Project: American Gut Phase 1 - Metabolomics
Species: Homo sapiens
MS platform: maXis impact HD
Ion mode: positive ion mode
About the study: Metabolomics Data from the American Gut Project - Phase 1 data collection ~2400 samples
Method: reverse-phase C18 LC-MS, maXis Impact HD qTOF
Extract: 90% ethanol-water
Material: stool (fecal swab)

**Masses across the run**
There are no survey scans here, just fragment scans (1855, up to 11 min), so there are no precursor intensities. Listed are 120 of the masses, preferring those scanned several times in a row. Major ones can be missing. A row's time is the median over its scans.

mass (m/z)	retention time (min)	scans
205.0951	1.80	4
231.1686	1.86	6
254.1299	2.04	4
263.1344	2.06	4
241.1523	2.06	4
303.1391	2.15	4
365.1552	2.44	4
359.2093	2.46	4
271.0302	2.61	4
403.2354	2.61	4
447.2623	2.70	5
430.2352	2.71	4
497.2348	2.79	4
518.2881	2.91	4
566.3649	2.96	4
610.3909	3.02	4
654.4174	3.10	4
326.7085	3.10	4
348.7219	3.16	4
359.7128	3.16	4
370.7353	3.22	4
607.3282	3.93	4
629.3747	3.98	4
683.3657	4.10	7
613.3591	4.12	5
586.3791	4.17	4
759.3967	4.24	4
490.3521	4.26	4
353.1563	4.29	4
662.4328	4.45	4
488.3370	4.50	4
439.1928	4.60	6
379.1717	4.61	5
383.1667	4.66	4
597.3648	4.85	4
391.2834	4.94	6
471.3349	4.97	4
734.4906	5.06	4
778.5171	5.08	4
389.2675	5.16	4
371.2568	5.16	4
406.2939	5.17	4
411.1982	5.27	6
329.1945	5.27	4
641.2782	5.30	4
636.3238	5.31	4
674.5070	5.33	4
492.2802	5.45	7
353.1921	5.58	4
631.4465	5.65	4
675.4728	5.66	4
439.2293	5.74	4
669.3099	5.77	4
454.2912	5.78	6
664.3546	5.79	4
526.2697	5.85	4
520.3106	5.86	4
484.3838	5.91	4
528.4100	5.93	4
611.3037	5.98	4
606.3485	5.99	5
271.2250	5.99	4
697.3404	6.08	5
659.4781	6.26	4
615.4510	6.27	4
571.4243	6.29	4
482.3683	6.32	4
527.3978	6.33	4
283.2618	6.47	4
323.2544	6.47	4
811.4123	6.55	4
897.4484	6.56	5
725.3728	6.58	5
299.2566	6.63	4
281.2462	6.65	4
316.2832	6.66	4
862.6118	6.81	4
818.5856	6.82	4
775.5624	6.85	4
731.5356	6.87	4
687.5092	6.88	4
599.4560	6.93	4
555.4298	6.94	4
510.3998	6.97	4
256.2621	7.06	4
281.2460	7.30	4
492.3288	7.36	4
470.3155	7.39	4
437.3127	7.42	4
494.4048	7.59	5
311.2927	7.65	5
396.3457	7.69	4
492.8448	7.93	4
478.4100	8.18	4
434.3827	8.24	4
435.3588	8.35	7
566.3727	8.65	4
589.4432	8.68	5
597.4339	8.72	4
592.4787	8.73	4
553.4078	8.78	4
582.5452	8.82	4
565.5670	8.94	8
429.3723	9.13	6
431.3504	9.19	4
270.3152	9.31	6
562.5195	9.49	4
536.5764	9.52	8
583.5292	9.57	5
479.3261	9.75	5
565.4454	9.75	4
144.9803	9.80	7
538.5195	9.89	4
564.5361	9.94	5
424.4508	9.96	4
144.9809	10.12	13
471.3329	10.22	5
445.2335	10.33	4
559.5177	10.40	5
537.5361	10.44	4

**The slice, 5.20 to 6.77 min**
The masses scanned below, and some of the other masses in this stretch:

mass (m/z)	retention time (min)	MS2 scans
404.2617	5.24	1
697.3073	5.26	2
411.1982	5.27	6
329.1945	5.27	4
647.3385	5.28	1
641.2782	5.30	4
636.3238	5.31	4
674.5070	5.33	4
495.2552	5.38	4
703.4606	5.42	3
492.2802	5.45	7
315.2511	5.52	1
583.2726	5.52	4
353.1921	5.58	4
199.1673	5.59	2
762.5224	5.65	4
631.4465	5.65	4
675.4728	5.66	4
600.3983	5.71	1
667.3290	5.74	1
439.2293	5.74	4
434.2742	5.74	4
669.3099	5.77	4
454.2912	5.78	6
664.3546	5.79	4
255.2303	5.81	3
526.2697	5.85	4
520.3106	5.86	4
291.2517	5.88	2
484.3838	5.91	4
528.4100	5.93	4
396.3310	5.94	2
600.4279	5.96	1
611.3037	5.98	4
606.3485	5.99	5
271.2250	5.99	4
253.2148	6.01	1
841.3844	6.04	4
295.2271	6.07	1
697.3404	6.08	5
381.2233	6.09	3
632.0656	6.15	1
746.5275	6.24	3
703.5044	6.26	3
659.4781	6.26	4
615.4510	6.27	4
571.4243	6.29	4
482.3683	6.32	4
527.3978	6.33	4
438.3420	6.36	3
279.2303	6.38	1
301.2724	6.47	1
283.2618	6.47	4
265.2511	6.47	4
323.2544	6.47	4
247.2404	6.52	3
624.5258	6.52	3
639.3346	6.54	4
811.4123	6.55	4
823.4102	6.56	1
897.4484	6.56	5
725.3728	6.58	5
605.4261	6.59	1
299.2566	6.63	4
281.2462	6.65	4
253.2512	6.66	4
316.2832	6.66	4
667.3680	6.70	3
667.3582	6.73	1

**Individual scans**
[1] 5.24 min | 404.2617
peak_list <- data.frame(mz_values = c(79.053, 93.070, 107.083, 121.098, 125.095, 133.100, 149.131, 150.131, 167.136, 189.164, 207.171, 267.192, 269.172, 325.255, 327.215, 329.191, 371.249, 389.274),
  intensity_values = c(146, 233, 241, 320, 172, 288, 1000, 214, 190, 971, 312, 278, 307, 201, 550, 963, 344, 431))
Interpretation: Tentative formulas, best first: C18H39NNaO7+ 0.09. Fragments with one fitting formula: 93.070 C7H9+.

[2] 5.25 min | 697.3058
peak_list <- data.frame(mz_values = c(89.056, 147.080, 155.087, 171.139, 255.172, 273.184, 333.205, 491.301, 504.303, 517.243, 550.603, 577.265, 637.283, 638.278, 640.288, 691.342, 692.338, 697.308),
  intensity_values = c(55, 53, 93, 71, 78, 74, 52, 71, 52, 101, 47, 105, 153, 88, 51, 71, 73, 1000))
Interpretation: Tentative composition C32H50NaO15+. A better scan would help confirm this.

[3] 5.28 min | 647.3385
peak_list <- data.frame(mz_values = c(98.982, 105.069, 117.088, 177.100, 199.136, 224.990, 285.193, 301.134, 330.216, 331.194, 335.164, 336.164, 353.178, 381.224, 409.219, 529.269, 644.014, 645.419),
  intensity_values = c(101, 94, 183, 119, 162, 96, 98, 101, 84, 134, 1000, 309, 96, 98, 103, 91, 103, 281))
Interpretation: Fragments with one fitting formula: 105.069 C8H9+.

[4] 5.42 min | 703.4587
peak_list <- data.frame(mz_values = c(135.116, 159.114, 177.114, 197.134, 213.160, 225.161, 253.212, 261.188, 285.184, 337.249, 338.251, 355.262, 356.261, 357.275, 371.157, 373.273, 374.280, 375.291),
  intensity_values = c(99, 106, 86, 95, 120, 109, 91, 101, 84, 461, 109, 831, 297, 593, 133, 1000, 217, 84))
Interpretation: Fragments with one fitting formula: 135.116 C10H15+.

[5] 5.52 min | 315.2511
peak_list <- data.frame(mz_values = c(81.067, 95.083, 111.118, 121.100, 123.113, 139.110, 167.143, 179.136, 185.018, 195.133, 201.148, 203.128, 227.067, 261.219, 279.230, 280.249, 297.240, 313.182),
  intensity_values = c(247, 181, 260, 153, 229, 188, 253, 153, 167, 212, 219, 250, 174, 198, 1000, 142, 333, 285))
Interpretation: Tentative composition C18H35O4+. A better scan would help confirm this.

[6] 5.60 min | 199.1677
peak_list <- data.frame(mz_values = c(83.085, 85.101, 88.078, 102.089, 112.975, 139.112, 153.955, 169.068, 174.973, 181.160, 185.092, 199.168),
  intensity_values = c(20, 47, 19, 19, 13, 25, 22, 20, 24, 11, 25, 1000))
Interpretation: Fragments with one fitting formula: 139.112 C9H15O+, 85.101 C6H13+, 83.085 C6H11+.

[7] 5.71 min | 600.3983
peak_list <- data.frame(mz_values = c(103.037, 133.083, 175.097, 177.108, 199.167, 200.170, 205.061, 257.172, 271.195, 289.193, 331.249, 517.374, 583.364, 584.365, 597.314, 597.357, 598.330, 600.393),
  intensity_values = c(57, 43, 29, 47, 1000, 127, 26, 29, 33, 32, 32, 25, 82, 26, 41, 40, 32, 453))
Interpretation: Tentative composition C28H58NO12+. A better scan would help confirm this.

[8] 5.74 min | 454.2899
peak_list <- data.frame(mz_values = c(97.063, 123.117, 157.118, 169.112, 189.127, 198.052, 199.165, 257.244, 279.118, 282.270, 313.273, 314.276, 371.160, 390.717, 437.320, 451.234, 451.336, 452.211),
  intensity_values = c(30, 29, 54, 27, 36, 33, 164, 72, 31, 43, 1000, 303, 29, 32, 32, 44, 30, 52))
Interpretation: Composition C21H45NO7P+; not identified further. A better scan would help confirm this. Confidence 0.96.
Peak formulas, by exact mass: m/z 313.273 C19H37O3+

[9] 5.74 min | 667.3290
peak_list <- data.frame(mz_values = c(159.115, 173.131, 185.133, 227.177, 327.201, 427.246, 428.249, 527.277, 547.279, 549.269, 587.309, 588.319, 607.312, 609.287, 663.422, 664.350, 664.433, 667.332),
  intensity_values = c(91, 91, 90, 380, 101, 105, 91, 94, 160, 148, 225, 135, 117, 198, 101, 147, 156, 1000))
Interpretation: Tentative composition C32H52NaO13+. A better scan would help confirm this. Confidence 0.81.
Peak formulas, by exact mass: m/z 667.332 precursor; m/z 607.312 C32H47O11+; m/z 587.309 C29H47O12+ (C3H5NaO lost); m/z 427.246 C24H36NaO5+; m/z 327.201 C14H31O8+; m/z 185.133 C14H17+; m/z 173.131 C13H17+

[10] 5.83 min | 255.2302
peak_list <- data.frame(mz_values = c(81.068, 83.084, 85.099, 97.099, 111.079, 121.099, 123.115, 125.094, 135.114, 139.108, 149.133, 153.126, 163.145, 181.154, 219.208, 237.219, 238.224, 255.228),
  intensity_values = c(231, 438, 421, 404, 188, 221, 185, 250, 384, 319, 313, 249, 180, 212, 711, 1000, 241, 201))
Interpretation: Composition C16H31O2+; not identified further. A better scan would help confirm this. Some main peaks are unassigned, so the spectrum may be mixed.

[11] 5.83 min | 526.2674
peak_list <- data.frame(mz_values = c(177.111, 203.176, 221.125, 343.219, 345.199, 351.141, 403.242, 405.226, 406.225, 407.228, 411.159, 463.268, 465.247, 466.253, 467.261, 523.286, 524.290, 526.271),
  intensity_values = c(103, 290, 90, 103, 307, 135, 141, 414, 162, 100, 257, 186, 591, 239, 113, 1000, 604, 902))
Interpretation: No confident match or formula.

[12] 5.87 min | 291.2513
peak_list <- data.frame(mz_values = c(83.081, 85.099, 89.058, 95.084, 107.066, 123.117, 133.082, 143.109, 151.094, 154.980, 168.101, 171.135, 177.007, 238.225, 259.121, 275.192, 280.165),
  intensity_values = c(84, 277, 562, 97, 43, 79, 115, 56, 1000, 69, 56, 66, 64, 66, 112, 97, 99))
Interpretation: Composition C16H35O4+; not identified further. A better scan would help confirm this. Some main peaks are unassigned, so the spectrum may be mixed.

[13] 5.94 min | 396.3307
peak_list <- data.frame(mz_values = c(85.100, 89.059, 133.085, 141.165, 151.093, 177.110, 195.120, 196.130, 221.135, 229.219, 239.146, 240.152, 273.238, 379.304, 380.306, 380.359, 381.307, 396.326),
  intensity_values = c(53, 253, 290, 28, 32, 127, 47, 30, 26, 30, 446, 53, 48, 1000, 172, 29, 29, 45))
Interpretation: Ion C20H46NO6+, likely [M+NH4]+ of C20H42O6; structure open. Confidence 0.88. Likely class: Organooxygen compounds. A better scan would help confirm this.
Peak formulas, by exact mass: m/z 379.304 C20H43O6+ (NH3 lost); m/z 89.059 C4H9O2+
Candidates for C20H42O6 [M+NH4]+, with the chance of each: 0.36 2-[2-[2-[2-(2-decoxyethoxy)ethoxy]ethoxy]ethoxy]ethanol, CCCCCCCCCCOCCOCCOCCOCCOCCO; 0.06 CCCCCCC(C)CCOCCOCCOCCOCCOCCO; 0.05 CCC(C)CCCCCCOCCOCCOCCOCCOCCO; 0.04 CC(C)CCCC(C)CCOCCOCCOCCOCCOCCO; 0.49 not listed

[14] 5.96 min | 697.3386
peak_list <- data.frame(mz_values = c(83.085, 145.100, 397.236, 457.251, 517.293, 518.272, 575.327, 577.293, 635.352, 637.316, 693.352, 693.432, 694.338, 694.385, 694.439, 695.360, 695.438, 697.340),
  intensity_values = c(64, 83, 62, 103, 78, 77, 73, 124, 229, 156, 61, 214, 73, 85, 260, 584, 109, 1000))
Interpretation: Tentative composition C33H54NaO14+. A better scan would help confirm this.

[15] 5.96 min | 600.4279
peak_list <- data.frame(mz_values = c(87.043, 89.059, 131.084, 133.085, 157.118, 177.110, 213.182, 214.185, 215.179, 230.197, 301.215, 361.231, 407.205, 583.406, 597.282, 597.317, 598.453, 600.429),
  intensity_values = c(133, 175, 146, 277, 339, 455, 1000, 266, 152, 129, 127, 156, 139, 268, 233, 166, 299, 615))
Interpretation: Tentative composition C29H62NO11+. A better scan would help confirm this. Some main peaks are unassigned, so the spectrum may be mixed.

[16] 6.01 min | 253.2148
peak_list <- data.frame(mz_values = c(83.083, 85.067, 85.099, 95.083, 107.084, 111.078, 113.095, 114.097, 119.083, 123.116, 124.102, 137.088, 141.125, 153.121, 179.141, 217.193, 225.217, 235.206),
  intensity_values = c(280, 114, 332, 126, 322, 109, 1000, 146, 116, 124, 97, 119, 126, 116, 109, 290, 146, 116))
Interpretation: Tentative composition C16H29O2+. A better scan would help confirm this. Some main peaks are unassigned, so the spectrum may be mixed.

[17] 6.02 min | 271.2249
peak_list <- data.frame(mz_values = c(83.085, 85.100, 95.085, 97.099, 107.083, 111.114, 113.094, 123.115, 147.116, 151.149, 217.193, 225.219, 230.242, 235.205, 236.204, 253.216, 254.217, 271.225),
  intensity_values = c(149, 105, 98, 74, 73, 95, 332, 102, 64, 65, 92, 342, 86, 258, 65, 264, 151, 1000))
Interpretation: Tentative composition C16H31O3+. A better scan would help confirm this.

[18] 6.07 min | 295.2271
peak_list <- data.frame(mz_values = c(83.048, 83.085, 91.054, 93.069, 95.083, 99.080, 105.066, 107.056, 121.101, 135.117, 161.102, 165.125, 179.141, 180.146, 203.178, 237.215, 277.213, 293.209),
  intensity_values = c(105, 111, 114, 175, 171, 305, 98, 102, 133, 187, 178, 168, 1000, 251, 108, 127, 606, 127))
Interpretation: Composition C18H31O3+; not identified further.

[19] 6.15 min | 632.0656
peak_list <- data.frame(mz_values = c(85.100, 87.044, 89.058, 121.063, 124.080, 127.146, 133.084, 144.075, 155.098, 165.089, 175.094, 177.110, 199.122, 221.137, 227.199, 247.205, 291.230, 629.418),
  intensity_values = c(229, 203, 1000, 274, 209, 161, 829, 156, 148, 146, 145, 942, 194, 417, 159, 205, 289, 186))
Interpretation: Fragments with one fitting formula: 87.044 C4H7O2+, 85.100 C6H13+.

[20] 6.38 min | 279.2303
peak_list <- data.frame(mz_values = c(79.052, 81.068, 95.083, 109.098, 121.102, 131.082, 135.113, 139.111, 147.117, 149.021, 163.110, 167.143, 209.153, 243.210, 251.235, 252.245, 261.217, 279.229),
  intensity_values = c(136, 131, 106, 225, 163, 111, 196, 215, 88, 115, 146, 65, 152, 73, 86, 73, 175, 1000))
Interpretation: Neutral losses: CO to 251.235, 2 H2O to 243.210. Fragments with one fitting formula: 167.143 C11H19O+, 147.117 C11H15+.

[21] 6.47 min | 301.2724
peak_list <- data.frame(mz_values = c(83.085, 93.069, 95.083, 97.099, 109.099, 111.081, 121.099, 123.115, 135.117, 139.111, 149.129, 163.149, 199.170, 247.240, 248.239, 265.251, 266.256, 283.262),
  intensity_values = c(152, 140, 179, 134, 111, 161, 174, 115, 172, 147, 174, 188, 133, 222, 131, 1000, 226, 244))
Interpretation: Tentative composition C18H37O3+. Confidence 0.87.
Peak formulas, by exact mass: m/z 283.262 C18H35O2+ (H2O lost); m/z 265.251 C18H33O+ (2 H2O lost); m/z 199.170 C12H23O2+; m/z 163.149 C12H19+; m/z 139.111 C9H15O+; m/z 135.117 C10H15+; m/z 111.081 C7H11O+; m/z 93.069 C7H9+; m/z 83.085 C6H11+
Candidates for C18H36O3 [M+H]+, with the chance of each: 0.08 10(S)-Hydroxyoctadecanoic acid, CCCCCCCCC(O)CCCCCCCCC(=O)O; 0.07 3-hydroxyoctadecanoate, CCCCCCCCCCCCCCCC(O)CC(=O)O; 0.05 9-hydroxy-octadecanoate, CCCCCCCCCC(O)CCCCCCCC(=O)O; 0.80 not listed

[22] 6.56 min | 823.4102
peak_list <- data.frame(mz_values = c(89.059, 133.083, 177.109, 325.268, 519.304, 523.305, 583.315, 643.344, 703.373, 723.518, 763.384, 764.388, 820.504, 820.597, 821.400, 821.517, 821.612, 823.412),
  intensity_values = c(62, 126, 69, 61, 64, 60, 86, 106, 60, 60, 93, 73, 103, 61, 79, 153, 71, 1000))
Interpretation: Neutral losses: C6H12O6 to 643.344. Fragments with one fitting formula: 89.059 C4H9O2+. Often a marker: 89.059 (polyethylene glycol unit); isomers are possible.

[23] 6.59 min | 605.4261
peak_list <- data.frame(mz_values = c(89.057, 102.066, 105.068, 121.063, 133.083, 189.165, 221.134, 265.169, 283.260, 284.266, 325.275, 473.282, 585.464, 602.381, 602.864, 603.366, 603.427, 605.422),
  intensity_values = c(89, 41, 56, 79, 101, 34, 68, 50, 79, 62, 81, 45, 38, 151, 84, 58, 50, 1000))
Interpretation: Tentative composition C30H62NaO10+. A better scan would help confirm this.

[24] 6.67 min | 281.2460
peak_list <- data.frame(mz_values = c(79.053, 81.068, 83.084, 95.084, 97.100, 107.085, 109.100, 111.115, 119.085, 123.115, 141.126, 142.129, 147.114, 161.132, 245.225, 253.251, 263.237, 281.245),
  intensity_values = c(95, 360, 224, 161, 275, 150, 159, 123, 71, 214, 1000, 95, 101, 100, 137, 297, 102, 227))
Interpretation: Composition C18H33O2+; not identified further. A better scan would help confirm this.

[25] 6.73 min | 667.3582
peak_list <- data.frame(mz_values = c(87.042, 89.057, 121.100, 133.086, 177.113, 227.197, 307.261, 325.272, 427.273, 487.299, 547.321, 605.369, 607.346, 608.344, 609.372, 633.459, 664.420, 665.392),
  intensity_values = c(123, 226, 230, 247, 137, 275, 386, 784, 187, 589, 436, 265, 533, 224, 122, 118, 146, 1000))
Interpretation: Fragments with one fitting formula: 121.100 C9H13+.

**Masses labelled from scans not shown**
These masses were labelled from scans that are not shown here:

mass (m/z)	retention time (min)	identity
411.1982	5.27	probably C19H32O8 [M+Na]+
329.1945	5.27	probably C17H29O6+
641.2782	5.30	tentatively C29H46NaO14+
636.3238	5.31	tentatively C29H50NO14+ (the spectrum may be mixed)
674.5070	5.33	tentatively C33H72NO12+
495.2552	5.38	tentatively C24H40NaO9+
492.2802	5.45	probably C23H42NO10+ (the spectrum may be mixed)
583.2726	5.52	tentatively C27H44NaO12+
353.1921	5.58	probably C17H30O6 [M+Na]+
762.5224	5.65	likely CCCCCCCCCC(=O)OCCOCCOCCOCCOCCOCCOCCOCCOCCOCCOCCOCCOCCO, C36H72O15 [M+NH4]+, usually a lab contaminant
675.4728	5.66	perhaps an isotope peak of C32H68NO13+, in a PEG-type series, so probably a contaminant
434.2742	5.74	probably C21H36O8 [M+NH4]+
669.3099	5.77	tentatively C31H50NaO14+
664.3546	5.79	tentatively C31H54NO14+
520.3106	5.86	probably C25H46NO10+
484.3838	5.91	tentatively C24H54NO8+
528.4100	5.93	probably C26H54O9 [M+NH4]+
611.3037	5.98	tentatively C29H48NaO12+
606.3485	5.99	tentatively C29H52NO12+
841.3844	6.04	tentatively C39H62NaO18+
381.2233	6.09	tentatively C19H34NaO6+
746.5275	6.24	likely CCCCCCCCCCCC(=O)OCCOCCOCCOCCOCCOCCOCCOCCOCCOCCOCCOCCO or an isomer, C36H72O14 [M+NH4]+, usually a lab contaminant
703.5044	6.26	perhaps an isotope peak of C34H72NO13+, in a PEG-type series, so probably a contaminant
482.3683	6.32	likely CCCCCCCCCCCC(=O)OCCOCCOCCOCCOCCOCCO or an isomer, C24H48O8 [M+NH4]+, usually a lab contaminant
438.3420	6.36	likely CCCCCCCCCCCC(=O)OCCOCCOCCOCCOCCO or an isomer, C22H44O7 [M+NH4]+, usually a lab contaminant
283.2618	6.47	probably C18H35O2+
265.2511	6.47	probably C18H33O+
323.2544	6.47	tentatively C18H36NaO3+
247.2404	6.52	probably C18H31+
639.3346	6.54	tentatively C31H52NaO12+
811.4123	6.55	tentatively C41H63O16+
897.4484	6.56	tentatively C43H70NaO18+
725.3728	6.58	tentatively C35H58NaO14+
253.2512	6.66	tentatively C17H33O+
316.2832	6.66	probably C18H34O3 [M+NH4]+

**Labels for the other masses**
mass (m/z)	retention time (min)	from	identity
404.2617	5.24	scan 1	unlabelled
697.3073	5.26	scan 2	tentatively C32H50NaO15+
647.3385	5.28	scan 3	unlabelled
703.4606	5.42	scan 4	unlabelled
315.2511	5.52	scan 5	tentatively C18H35O4+
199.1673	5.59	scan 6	unlabelled
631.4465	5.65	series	likely a PEG-type polymer or detergent, in a series with steps of C2H4O
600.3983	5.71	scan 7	tentatively C28H58NO12+
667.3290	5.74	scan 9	tentatively C32H52NaO13+
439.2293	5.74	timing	probably [M+Na]+ of the molecule that gives 434.2742 (C21H36O8)
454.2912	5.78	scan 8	probably C21H45NO7P+
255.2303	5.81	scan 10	probably C16H31O2+ (the spectrum may be mixed)
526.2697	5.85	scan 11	unlabelled
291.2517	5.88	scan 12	probably C16H35O4+ (the spectrum may be mixed)
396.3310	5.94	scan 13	probably C20H42O6 [M+NH4]+
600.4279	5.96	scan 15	tentatively C29H62NO11+ (the spectrum may be mixed)
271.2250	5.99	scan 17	tentatively C16H31O3+
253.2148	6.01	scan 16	tentatively C16H29O2+ (the spectrum may be mixed)
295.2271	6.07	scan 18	probably C18H31O3+
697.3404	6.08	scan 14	tentatively C33H54NaO14+
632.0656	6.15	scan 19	unlabelled
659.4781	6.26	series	likely a PEG-type polymer or detergent, in a series with steps of C2H4O
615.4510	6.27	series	likely a PEG-type polymer or detergent, in a series with steps of C2H4O
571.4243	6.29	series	likely a PEG-type polymer or detergent, in a series with steps of C2H4O
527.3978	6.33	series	likely a PEG-type polymer or detergent, in a series with steps of C2H4O
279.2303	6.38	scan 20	unlabelled
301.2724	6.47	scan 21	tentatively C18H37O3+
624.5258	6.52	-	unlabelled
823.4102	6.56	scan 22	unlabelled
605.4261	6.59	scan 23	tentatively C30H62NaO10+
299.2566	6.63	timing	probably [M+H]+ of the molecule that gives 316.2832 (C18H34O3)
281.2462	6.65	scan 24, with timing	probably [M+H-H2O]+ of the molecule that gives 316.2832 (C18H34O3)
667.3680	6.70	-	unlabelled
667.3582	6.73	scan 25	unlabelled

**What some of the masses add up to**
- At 5.74 min, 2 masses probably come from one molecule, C21H36O8: 434.2742 [M+NH4]+ and 439.2293 [M+Na]+.
- At 6.66 min, 3 masses probably come from one molecule, C18H34O3: 316.2832 [M+NH4]+, 299.2566 [M+H]+ and 281.2462 [M+H-H2O]+.